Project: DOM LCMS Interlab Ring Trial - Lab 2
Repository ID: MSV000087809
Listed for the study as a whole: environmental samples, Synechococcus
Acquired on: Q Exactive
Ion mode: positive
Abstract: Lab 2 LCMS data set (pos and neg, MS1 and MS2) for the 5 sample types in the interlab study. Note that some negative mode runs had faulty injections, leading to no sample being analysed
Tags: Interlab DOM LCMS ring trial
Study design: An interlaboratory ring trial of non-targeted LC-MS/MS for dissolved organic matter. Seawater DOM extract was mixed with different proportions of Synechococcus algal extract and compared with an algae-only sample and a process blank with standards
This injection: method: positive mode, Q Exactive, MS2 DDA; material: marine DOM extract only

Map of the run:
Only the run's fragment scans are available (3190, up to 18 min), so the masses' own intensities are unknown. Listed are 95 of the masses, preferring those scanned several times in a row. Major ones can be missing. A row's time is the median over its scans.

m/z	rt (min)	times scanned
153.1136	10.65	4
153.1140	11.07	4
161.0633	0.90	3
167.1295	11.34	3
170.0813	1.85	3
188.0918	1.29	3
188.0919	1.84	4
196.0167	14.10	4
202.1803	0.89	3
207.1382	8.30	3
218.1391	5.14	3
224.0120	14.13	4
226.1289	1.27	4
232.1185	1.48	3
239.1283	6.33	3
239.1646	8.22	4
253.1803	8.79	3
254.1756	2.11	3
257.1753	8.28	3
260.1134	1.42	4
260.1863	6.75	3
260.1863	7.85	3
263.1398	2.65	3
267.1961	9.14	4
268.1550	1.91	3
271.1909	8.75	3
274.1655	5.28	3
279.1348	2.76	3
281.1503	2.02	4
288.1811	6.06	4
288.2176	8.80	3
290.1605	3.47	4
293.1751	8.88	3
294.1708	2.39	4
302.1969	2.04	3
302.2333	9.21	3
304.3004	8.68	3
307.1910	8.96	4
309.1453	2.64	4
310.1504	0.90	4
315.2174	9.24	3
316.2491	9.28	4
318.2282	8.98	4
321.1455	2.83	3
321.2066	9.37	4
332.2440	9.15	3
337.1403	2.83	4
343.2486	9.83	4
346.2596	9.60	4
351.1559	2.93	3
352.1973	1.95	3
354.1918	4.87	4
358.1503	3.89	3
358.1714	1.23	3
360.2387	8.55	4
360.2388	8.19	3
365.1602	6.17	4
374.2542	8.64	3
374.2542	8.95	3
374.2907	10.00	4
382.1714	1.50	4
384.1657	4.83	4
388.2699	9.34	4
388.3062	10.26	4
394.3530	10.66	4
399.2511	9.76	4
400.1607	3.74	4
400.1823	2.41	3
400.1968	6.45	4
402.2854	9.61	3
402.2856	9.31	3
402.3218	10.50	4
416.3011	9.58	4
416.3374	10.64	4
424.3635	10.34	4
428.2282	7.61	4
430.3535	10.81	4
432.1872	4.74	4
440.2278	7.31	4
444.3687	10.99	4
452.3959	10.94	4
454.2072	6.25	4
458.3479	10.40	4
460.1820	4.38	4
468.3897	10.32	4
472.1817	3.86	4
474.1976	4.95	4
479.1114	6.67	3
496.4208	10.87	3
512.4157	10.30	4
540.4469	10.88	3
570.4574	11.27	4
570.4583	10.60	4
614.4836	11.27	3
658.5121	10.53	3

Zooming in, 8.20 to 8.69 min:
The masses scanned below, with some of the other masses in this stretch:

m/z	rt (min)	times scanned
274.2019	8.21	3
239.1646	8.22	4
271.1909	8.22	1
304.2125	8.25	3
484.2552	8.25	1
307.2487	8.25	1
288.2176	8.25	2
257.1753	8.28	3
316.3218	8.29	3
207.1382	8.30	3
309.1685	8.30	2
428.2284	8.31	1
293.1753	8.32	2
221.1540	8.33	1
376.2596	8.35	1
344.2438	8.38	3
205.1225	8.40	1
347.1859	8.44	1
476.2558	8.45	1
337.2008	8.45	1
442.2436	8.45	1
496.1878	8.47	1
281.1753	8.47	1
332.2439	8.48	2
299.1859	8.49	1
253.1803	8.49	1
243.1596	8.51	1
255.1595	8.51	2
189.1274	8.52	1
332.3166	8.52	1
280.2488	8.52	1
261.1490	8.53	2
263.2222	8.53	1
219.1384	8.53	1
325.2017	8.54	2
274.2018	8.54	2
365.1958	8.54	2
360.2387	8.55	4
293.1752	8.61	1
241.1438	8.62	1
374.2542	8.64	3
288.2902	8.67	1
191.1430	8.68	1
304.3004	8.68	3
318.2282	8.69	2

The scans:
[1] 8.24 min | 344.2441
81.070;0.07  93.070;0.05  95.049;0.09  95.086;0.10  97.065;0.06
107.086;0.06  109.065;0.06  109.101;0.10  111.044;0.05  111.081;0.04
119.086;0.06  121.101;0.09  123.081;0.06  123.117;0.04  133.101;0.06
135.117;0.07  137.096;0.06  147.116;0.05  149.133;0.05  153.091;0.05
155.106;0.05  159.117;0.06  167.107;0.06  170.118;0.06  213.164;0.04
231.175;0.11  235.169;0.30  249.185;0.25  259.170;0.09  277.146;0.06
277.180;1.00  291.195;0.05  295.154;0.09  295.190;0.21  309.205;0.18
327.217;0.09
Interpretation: The ion is C18H34NO5+.
Annotated peaks: 81.070 C6H9+ | 93.070 C7H9+ | 95.049 C6H7O+ | 95.086 C7H11+ | 97.065 C6H9O+ | 107.086 C8H11+ | 109.065 C7H9O+ | 109.101 C8H13+ | 111.044 C6H7O2+ | 111.081 C7H11O+ | 119.086 C9H11+ | 121.101 C9H13+ | 123.117 C9H15+ | 133.101 C10H13+ | 135.117 C10H15+ | 137.096 C9H13O+ | 147.116 C11H15+ | 149.133 C11H17+ | 153.091 C9H13O2+ | 155.106 C9H15O2+ | 159.117 C12H15+ | 167.107 C10H15O2+ | 170.118 C9H16NO2+ | 213.164 C16H21+ | 231.175 C16H23O+ | 235.169 C15H23O2+ | 249.185 C16H25O2+ | 259.170 C17H23O2+ | 277.180 C17H25O3+ | 291.195 C18H27O3+ | 295.190 C17H27O4+ | 309.205 C18H29O4+ | 327.217 C18H31O5+

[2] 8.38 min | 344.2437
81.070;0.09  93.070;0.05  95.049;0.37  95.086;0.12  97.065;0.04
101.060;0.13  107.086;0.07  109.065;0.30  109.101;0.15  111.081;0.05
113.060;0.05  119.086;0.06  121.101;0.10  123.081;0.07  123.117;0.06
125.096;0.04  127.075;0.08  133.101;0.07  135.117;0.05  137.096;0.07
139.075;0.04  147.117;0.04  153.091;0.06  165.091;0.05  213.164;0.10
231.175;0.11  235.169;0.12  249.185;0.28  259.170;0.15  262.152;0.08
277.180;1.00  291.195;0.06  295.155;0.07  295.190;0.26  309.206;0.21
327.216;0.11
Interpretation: The ion is C18H34NO5+.
Annotated peaks: 81.070 C6H9+ | 93.070 C7H9+ | 95.049 C6H7O+ | 95.086 C7H11+ | 97.065 C6H9O+ | 101.060 C5H9O2+ | 107.086 C8H11+ | 109.065 C7H9O+ | 109.101 C8H13+ | 111.081 C7H11O+ | 113.060 C6H9O2+ | 119.086 C9H11+ | 121.101 C9H13+ | 123.117 C9H15+ | 125.096 C8H13O+ | 127.075 C7H11O2+ | 133.101 C10H13+ | 135.117 C10H15+ | 137.096 C9H13O+ | 139.075 C8H11O2+ | 147.117 C11H15+ | 153.091 C9H13O2+ | 165.091 C10H13O2+ | 213.164 C16H21+ | 231.175 C16H23O+ | 235.169 C15H23O2+ | 249.185 C16H25O2+ | 259.170 C17H23O2+ | 277.180 C17H25O3+ | 291.195 C18H27O3+ | 295.190 C17H27O4+ | 309.206 C18H29O4+ | 327.216 C18H31O5+

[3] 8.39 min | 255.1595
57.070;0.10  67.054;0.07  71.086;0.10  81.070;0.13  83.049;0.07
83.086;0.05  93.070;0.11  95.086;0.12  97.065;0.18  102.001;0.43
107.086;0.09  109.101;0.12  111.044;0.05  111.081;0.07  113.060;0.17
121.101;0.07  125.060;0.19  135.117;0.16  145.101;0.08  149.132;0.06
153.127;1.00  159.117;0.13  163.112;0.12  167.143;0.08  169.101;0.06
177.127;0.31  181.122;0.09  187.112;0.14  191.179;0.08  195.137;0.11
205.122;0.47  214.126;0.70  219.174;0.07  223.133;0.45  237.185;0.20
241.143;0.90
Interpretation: The ion is C14H23O4+.
Annotated peaks: 57.070 C4H9+ | 67.054 C5H7+ | 71.086 C5H11+ | 81.070 C6H9+ | 83.049 C5H7O+ | 83.086 C6H11+ | 93.070 C7H9+ | 95.086 C7H11+ | 97.065 C6H9O+ | 107.086 C8H11+ | 109.101 C8H13+ | 111.044 C6H7O2+ | 111.081 C7H11O+ | 113.060 C6H9O2+ | 121.101 C9H13+ | 125.060 C7H9O2+ | 135.117 C10H15+ | 145.101 C11H13+ | 149.132 C11H17+ | 153.127 C10H17O+ | 159.117 C12H15+ | 163.112 C11H15O+ | 167.143 C11H19O+ | 169.101 C13H13+ | 177.127 C12H17O+ | 181.122 C11H17O2+ | 187.112 C13H15O+ | 195.137 C12H19O2+ | 205.122 C13H17O2+ | 223.133 C13H19O3+ | 241.143 C13H21O4+

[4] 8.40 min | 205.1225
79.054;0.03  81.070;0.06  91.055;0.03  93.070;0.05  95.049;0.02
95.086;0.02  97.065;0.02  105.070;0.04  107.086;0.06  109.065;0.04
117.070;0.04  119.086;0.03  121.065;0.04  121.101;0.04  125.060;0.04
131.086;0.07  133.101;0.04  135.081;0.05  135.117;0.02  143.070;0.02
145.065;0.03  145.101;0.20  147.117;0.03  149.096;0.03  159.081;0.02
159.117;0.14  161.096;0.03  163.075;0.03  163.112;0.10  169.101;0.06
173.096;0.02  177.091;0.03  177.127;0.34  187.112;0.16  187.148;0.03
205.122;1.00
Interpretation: The ion is C13H17O2+.
Annotated peaks: 79.054 C6H7+ | 81.070 C6H9+ | 91.055 C7H7+ | 93.070 C7H9+ | 95.049 C6H7O+ | 95.086 C7H11+ | 97.065 C6H9O+ | 105.070 C8H9+ | 107.086 C8H11+ | 109.065 C7H9O+ | 117.070 C9H9+ | 119.086 C9H11+ | 121.065 C8H9O+ | 121.101 C9H13+ | 125.060 C7H9O2+ | 131.086 C10H11+ | 133.101 C10H13+ | 135.081 C9H11O+ | 135.117 C10H15+ | 145.065 C10H9O+ | 145.101 C11H13+ | 147.117 C11H15+ | 149.096 C10H13O+ | 159.081 C11H11O+ | 159.117 C12H15+ | 161.096 C11H13O+ | 163.075 C10H11O2+ | 163.112 C11H15O+ | 169.101 C13H13+ | 173.096 C12H13O+ | 177.091 C11H13O2+ | 177.127 C12H17O+ | 187.112 C13H15O+ | 205.122 C13H17O2+ (precursor)

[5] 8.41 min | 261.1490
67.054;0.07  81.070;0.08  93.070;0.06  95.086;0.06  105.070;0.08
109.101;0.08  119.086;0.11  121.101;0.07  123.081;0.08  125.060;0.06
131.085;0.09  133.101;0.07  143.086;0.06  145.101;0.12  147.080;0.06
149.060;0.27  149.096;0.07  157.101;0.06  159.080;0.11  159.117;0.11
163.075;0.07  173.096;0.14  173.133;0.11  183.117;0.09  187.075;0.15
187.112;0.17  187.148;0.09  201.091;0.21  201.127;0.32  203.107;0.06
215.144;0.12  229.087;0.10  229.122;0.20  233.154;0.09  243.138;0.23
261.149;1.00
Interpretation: The ion is C16H21O3+.
Annotated peaks: 67.054 C5H7+ | 81.070 C6H9+ | 93.070 C7H9+ | 95.086 C7H11+ | 105.070 C8H9+ | 109.101 C8H13+ | 119.086 C9H11+ | 121.101 C9H13+ | 125.060 C7H9O2+ | 131.085 C10H11+ | 133.101 C10H13+ | 143.086 C11H11+ | 145.101 C11H13+ | 147.080 C10H11O+ | 149.060 C9H9O2+ | 149.096 C10H13O+ | 157.101 C12H13+ | 159.080 C11H11O+ | 159.117 C12H15+ | 163.075 C10H11O2+ | 173.096 C12H13O+ | 173.133 C13H17+ | 183.117 C14H15+ | 187.075 C12H11O2+ | 187.112 C13H15O+ | 187.148 C14H19+ | 201.091 C13H13O2+ | 201.127 C14H17O+ | 203.107 C13H15O2+ | 215.144 C15H19O+ | 229.122 C15H17O2+ | 233.154 C15H21O2+ | 243.138 C16H19O2+ | 261.149 C16H21O3+ (precursor)

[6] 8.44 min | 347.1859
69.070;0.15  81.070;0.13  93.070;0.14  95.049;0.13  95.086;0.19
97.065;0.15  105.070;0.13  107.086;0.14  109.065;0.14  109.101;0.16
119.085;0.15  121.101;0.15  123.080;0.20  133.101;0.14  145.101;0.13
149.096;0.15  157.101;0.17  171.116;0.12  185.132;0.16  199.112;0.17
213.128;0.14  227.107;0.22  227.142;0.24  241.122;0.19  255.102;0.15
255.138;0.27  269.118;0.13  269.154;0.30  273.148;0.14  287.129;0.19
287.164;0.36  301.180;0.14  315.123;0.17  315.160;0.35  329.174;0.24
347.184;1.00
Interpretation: The ion is C20H27O5+.
Annotated peaks: 69.070 C5H9+ | 81.070 C6H9+ | 93.070 C7H9+ | 95.049 C6H7O+ | 95.086 C7H11+ | 97.065 C6H9O+ | 105.070 C8H9+ | 107.086 C8H11+ | 109.065 C7H9O+ | 109.101 C8H13+ | 119.085 C9H11+ | 121.101 C9H13+ | 133.101 C10H13+ | 145.101 C11H13+ | 149.096 C10H13O+ | 157.101 C12H13+ | 171.116 C13H15+ | 185.132 C14H17+ | 199.112 C14H15O+ | 213.128 C15H17O+ | 227.107 C15H15O2+ | 227.142 C16H19O+ | 241.122 C16H17O2+ | 255.138 C17H19O2+ | 269.118 C17H17O3+ | 269.154 C18H21O2+ | 273.148 C17H21O3+ | 287.129 C17H19O4+ | 287.164 C18H23O3+ | 301.180 C19H25O3+ | 315.160 C19H23O4+ | 329.174 C20H25O4+ | 347.184 C20H27O5+ (precursor)

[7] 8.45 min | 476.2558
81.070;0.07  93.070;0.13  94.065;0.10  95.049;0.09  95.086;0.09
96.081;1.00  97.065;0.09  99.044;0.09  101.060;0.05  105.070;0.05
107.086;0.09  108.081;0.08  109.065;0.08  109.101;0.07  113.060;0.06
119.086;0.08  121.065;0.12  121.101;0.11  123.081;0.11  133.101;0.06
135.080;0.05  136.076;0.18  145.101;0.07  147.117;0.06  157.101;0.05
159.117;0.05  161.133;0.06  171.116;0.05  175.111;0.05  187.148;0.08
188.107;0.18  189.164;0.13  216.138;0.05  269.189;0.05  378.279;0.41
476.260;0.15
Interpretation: Precursor loses H3PO4 to 378.279. By mass alone: 161.133 C12H17+, 147.117 C11H15+, 145.101 C11H13+, 133.101 C10H13+, 121.101 C9H13+, 119.086 C9H11+, 113.060 C6H9O2+, 109.101 C8H13+, 109.065 C7H9O+, 108.081 C7H10N+, 107.086 C8H11+, 99.044 C5H7O2+, 97.065 C6H9O+, 96.081 C6H10N+, 95.086 C7H11+, 95.049 C6H7O+, 94.065 C6H8N+, 93.070 C7H9+, 81.070 C6H9+. Tentative formulas, best first: C26H39NO5P+, score 0.17. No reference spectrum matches.

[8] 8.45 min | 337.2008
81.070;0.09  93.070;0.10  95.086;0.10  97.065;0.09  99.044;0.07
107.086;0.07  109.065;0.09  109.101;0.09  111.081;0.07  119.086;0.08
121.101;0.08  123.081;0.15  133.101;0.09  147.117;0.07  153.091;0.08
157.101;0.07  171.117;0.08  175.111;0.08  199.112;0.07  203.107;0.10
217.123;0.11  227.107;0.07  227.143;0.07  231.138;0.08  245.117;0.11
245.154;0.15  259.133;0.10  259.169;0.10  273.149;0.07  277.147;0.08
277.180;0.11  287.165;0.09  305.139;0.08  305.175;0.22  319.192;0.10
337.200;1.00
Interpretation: Tentative composition C19H29O5+.
Annotated peaks: 81.070 C6H9+ | 93.070 C7H9+ | 95.086 C7H11+ | 97.065 C6H9O+ | 99.044 C5H7O2+ | 107.086 C8H11+ | 109.065 C7H9O+ | 109.101 C8H13+ | 111.081 C7H11O+ | 119.086 C9H11+ | 121.101 C9H13+ | 133.101 C10H13+ | 147.117 C11H15+ | 153.091 C9H13O2+ | 157.101 C12H13+ | 171.117 C13H15+ | 175.111 C12H15O+ | 203.107 C13H15O2+ | 217.123 C14H17O2+ | 227.143 C16H19O+ | 231.138 C15H19O2+ | 245.154 C16H21O2+ | 259.133 C16H19O3+ | 259.169 C17H23O2+ | 273.149 C17H21O3+ | 277.180 C17H25O3+ | 287.165 C18H23O3+ | 305.175 C18H25O4+ | 319.192 C19H27O4+ | 337.200 C19H29O5+ (precursor)

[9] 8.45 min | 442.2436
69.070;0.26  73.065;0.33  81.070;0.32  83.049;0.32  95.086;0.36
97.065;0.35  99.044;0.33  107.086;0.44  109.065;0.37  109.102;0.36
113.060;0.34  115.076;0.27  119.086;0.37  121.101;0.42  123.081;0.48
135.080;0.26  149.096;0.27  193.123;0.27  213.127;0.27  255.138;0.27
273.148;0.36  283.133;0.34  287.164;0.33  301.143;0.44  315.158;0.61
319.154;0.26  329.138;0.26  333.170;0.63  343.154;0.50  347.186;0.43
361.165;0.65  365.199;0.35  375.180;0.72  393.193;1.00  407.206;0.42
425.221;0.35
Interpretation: Ion C22H36NO8+, likely [M+NH4]+ of C22H32O8; structure open.
Annotated peaks: 69.070 C5H9+ | 73.065 C4H9O+ | 81.070 C6H9+ | 83.049 C5H7O+ | 95.086 C7H11+ | 97.065 C6H9O+ | 99.044 C5H7O2+ | 107.086 C8H11+ | 109.065 C7H9O+ | 109.102 C8H13+ | 113.060 C6H9O2+ | 115.076 C6H11O2+ | 119.086 C9H11+ | 121.101 C9H13+ | 135.080 C9H11O+ | 149.096 C10H13O+ | 193.123 C12H17O2+ | 213.127 C15H17O+ | 315.158 C19H23O4+ | 329.138 C19H21O5+ | 333.170 C19H25O5+ | 343.154 C20H23O5+ | 347.186 C20H27O5+ | 361.165 C20H25O6+ | 375.180 C21H27O6+ | 407.206 C22H31O7+

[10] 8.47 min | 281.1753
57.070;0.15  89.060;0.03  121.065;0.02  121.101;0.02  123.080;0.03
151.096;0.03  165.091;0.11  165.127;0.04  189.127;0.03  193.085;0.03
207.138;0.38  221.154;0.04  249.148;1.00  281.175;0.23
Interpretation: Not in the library, but it fragments like Methyl jasmonate (CCC=CCC1C(=O)CCC1CC(=O)OC) offset by +56.0262 = +C3H4O. That gives C16H24O4 ([M+H]+). The scaffold is a hypothesis.
Annotated peaks: 57.070 C4H9+ | 121.101 C9H13+ | 165.091 C10H13O2+ | 165.127 C11H17O+ | 189.127 C13H17O+ | 193.085 C11H13O3+ | 207.138 C13H19O2+ | 221.154 C14H21O2+ | 249.148 C15H21O3+ | 281.175 C16H25O4+ (precursor)

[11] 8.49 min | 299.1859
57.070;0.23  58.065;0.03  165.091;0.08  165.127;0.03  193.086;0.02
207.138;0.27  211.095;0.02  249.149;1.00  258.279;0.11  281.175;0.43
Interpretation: The ion is C16H27O5+.
Annotated peaks: 57.070 C4H9+ | 165.091 C10H13O2+ | 207.138 C13H19O2+ | 249.149 C15H21O3+ | 281.175 C16H25O4+

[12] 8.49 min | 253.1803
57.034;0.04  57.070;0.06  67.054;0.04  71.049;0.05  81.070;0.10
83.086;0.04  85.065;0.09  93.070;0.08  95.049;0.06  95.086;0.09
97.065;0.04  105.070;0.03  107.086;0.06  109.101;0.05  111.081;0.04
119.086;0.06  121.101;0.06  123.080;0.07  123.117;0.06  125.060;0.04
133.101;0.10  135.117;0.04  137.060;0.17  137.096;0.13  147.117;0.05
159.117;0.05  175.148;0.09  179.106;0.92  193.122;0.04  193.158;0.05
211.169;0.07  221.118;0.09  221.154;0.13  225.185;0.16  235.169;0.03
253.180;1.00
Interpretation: The ion is C15H25O3+.
Annotated peaks: 57.034 C3H5O+ | 57.070 C4H9+ | 67.054 C5H7+ | 71.049 C4H7O+ | 81.070 C6H9+ | 83.086 C6H11+ | 85.065 C5H9O+ | 93.070 C7H9+ | 95.049 C6H7O+ | 95.086 C7H11+ | 97.065 C6H9O+ | 107.086 C8H11+ | 109.101 C8H13+ | 111.081 C7H11O+ | 119.086 C9H11+ | 121.101 C9H13+ | 123.117 C9H15+ | 125.060 C7H9O2+ | 133.101 C10H13+ | 135.117 C10H15+ | 137.060 C8H9O2+ | 137.096 C9H13O+ | 147.117 C11H15+ | 159.117 C12H15+ | 175.148 C13H19+ | 179.106 C11H15O2+ | 193.122 C12H17O2+ | 193.158 C13H21O+ | 211.169 C13H23O2+ | 221.154 C14H21O2+ | 225.185 C14H25O2+ | 253.180 C15H25O3+ (precursor)

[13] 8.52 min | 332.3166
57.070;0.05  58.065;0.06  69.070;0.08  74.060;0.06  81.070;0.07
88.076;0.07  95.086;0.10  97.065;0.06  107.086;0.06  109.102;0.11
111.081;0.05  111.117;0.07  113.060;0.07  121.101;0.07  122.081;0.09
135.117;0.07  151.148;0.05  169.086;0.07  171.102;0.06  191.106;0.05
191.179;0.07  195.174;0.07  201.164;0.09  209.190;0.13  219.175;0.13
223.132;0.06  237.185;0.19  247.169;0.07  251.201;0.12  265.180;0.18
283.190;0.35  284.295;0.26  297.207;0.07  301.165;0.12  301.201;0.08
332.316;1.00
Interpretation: By mass alone: 122.081 C4H12NO3+, 121.101 C9H13+, 113.060 C6H9O2+, 111.117 C8H15+, 111.081 C7H11O+, 109.102 C8H13+, 107.086 C8H11+, 97.065 C6H9O+, 95.086 C7H11+, 88.076 C4H10NO+, 81.070 C6H9+, 74.060 C3H8NO+, 69.070 C5H9+, 58.065 C3H8N+, 57.070 C4H9+. Formula: undetermined. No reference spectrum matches.

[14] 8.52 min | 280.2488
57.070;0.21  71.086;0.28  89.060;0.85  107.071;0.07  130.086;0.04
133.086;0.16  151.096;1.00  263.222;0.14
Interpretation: Ion C14H34NO4+, likely [M+NH4]+ of C14H30O4; structure open. Class: Organooxygen compounds.
Candidates for C14H30O4 [M+NH4]+, with the chance of each: 2-[2-(2-octoxyethoxy)ethoxy]ethanol, CCCCCCCCOCCOCCOCCO 43% | other 57%
Annotated peaks: 57.070 C4H9+ | 71.086 C5H11+ | 107.071 C4H11O3+ | 151.096 C6H15O4+ | 263.222 C14H31O4+

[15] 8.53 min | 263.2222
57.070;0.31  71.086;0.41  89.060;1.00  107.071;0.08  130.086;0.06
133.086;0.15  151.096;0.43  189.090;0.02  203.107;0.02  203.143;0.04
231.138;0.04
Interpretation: Appears at about the same time as scan 14, and the two masses fit one molecule, C14H30O4, as [M+NH4]+ there and [M+H]+ here. Tentatively 2-[2-(2-octoxyethoxy)ethoxy]ethanol, CCCCCCCCOCCOCCOCCO (C14H30O4, [M+H]+). Class: Organooxygen compounds.
Candidates for C14H30O4 [M+H]+, with the chance of each: 2-[2-(2-octoxyethoxy)ethoxy]ethanol, CCCCCCCCOCCOCCOCCO 70% | 2-[2-[2-(2-ethylhexoxy)ethoxy]ethoxy]ethanol, CCCCC(CC)COCCOCCOCCO 4% | other 26%
Annotated peaks: 57.070 C4H9+ | 71.086 C5H11+ | 107.071 C4H11O3+ | 151.096 C6H15O4+

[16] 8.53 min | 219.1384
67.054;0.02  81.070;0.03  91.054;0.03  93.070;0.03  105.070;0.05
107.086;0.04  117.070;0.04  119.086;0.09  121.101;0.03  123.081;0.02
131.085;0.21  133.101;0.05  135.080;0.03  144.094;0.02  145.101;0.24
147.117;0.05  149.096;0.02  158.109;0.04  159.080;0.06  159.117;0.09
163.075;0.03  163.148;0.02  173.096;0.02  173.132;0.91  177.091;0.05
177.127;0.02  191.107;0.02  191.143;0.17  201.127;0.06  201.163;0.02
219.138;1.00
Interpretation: The ion is C14H19O2+. Possibly formed in the source.
Annotated peaks: 105.070 C8H9+ | 107.086 C8H11+ | 119.086 C9H11+ | 131.085 C10H11+ | 133.101 C10H13+ | 145.101 C11H13+ | 147.117 C11H15+ | 159.080 C11H11O+ | 159.117 C12H15+ | 173.132 C13H17+ | 177.091 C11H13O2+ | 191.143 C13H19O+ | 201.127 C14H17O+ | 219.138 C14H19O2+ (precursor)

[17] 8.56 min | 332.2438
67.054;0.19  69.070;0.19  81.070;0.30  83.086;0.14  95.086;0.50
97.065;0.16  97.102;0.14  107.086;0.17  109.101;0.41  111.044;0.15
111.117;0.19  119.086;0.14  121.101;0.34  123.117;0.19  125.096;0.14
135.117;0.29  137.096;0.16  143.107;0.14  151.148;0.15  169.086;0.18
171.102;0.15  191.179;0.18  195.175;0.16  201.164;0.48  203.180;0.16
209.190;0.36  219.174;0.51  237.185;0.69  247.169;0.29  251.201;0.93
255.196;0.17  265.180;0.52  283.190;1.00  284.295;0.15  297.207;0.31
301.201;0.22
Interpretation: Ion C17H34NO5+, likely [M+NH4]+ of C17H30O5; structure open.
Annotated peaks: 67.054 C5H7+ | 69.070 C5H9+ | 81.070 C6H9+ | 83.086 C6H11+ | 95.086 C7H11+ | 97.065 C6H9O+ | 97.102 C7H13+ | 107.086 C8H11+ | 109.101 C8H13+ | 111.044 C6H7O2+ | 111.117 C8H15+ | 119.086 C9H11+ | 121.101 C9H13+ | 123.117 C9H15+ | 125.096 C8H13O+ | 135.117 C10H15+ | 137.096 C9H13O+ | 143.107 C8H15O2+ | 151.148 C11H19+ | 169.086 C9H13O3+ | 171.102 C9H15O3+ | 191.179 C14H23+ | 195.175 C13H23O+ | 201.164 C15H21+ | 203.180 C15H23+ | 209.190 C14H25O+ | 219.174 C15H23O+ | 237.185 C15H25O2+ | 247.169 C16H23O2+ | 251.201 C16H27O2+ | 255.196 C15H27O3+ | 265.180 C16H25O3+ | 283.190 C16H27O4+ | 297.207 C17H29O4+ | 301.201 C16H29O5+

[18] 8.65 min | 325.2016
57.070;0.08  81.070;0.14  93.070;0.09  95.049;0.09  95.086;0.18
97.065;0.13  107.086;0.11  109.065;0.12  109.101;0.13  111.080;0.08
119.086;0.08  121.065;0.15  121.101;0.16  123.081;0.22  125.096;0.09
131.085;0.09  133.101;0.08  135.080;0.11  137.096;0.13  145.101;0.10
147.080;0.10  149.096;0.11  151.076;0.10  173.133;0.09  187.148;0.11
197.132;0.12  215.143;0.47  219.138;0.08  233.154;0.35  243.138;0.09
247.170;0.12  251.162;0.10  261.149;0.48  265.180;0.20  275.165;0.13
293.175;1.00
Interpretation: The ion is C18H29O5+.
Annotated peaks: 57.070 C4H9+ | 81.070 C6H9+ | 93.070 C7H9+ | 95.049 C6H7O+ | 95.086 C7H11+ | 97.065 C6H9O+ | 107.086 C8H11+ | 109.065 C7H9O+ | 109.101 C8H13+ | 111.080 C7H11O+ | 119.086 C9H11+ | 121.065 C8H9O+ | 121.101 C9H13+ | 125.096 C8H13O+ | 131.085 C10H11+ | 133.101 C10H13+ | 135.080 C9H11O+ | 137.096 C9H13O+ | 145.101 C11H13+ | 147.080 C10H11O+ | 149.096 C10H13O+ | 151.076 C9H11O2+ | 173.133 C13H17+ | 187.148 C14H19+ | 197.132 C15H17+ | 215.143 C15H19O+ | 219.138 C14H19O2+ | 233.154 C15H21O2+ | 243.138 C16H19O2+ | 247.170 C16H23O2+ | 261.149 C16H21O3+ | 265.180 C16H25O3+ | 275.165 C17H23O3+ | 293.175 C17H25O4+

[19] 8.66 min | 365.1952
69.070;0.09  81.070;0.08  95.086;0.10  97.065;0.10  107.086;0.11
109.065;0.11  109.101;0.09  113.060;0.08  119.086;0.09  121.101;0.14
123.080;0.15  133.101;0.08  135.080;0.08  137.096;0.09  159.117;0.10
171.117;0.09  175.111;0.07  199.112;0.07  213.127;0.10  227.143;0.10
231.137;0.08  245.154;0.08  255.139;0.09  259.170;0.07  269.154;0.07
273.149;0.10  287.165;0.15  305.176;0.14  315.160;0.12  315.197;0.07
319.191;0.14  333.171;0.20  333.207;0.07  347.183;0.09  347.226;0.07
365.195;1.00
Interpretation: Tentative composition C20H29O6+.
Annotated peaks: 69.070 C5H9+ | 81.070 C6H9+ | 95.086 C7H11+ | 97.065 C6H9O+ | 107.086 C8H11+ | 109.065 C7H9O+ | 109.101 C8H13+ | 113.060 C6H9O2+ | 119.086 C9H11+ | 121.101 C9H13+ | 133.101 C10H13+ | 135.080 C9H11O+ | 137.096 C9H13O+ | 159.117 C12H15+ | 171.117 C13H15+ | 175.111 C12H15O+ | 199.112 C14H15O+ | 213.127 C15H17O+ | 227.143 C16H19O+ | 231.137 C15H19O2+ | 245.154 C16H21O2+ | 255.139 C17H19O2+ | 259.170 C17H23O2+ | 269.154 C18H21O2+ | 273.149 C17H21O3+ | 287.165 C18H23O3+ | 305.176 C18H25O4+ | 315.160 C19H23O4+ | 319.191 C19H27O4+ | 333.171 C19H25O5+ | 365.195 C20H29O6+ (precursor)

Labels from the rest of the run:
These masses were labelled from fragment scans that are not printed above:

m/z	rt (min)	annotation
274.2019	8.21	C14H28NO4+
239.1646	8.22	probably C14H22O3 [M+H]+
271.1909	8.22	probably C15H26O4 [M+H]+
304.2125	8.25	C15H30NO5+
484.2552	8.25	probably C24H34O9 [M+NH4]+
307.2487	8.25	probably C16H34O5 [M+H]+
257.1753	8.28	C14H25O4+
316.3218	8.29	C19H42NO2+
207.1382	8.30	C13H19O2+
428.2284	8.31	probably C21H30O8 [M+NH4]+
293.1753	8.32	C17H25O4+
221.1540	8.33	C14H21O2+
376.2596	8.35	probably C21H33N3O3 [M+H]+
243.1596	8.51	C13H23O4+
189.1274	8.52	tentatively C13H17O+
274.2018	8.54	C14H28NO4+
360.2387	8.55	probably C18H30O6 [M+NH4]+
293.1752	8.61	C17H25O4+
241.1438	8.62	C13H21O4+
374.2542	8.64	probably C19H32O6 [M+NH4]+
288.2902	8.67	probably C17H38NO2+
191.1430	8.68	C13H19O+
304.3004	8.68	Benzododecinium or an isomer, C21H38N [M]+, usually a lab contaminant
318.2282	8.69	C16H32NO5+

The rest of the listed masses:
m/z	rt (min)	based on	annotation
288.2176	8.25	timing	probably [M+NH4]+ of the molecule that gives 271.1909 (C15H26O4)
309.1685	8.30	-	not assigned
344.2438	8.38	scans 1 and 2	C18H34NO5+
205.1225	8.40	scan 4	C13H17O2+
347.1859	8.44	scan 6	C20H27O5+
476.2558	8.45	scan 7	not assigned
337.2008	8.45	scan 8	tentatively C19H29O5+
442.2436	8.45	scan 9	probably C22H32O8 [M+NH4]+
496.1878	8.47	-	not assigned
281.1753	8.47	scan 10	probably C16H24O4 [M+H]+
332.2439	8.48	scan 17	probably C17H30O5 [M+NH4]+
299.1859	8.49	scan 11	C16H27O5+
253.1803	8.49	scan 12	C15H25O3+
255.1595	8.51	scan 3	C14H23O4+
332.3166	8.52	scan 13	not assigned
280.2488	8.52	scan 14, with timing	probably [M+NH4]+ of the molecule that gives 263.2222 (tentatively 2-[2-(2-octoxyethoxy)ethoxy]ethanol), usually a lab contaminant
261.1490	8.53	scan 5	C16H21O3+
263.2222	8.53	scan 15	tentatively 2-[2-(2-octoxyethoxy)ethoxy]ethanol, C14H30O4 [M+H]+, usually a lab contaminant
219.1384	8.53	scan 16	C14H19O2+
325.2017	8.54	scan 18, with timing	probably [M+H-H2O]+ of the molecule that gives 360.2387 (C18H30O6)
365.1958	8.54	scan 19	tentatively C20H29O6+

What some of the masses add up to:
- At 8.22 min, 2 masses probably come from one molecule, C15H26O4: 271.1909 [M+H]+ and 288.2176 [M+NH4]+.
- At 8.53 min, 2 masses probably come from one molecule, tentatively 2-[2-(2-octoxyethoxy)ethoxy]ethanol (C14H30O4), usually a lab contaminant: 263.2222 [M+H]+ and 280.2488 [M+NH4]+.
- At 8.55 min, 2 masses probably come from one molecule, C18H30O6: 360.2387 [M+NH4]+ and 325.2017 [M+H-H2O]+.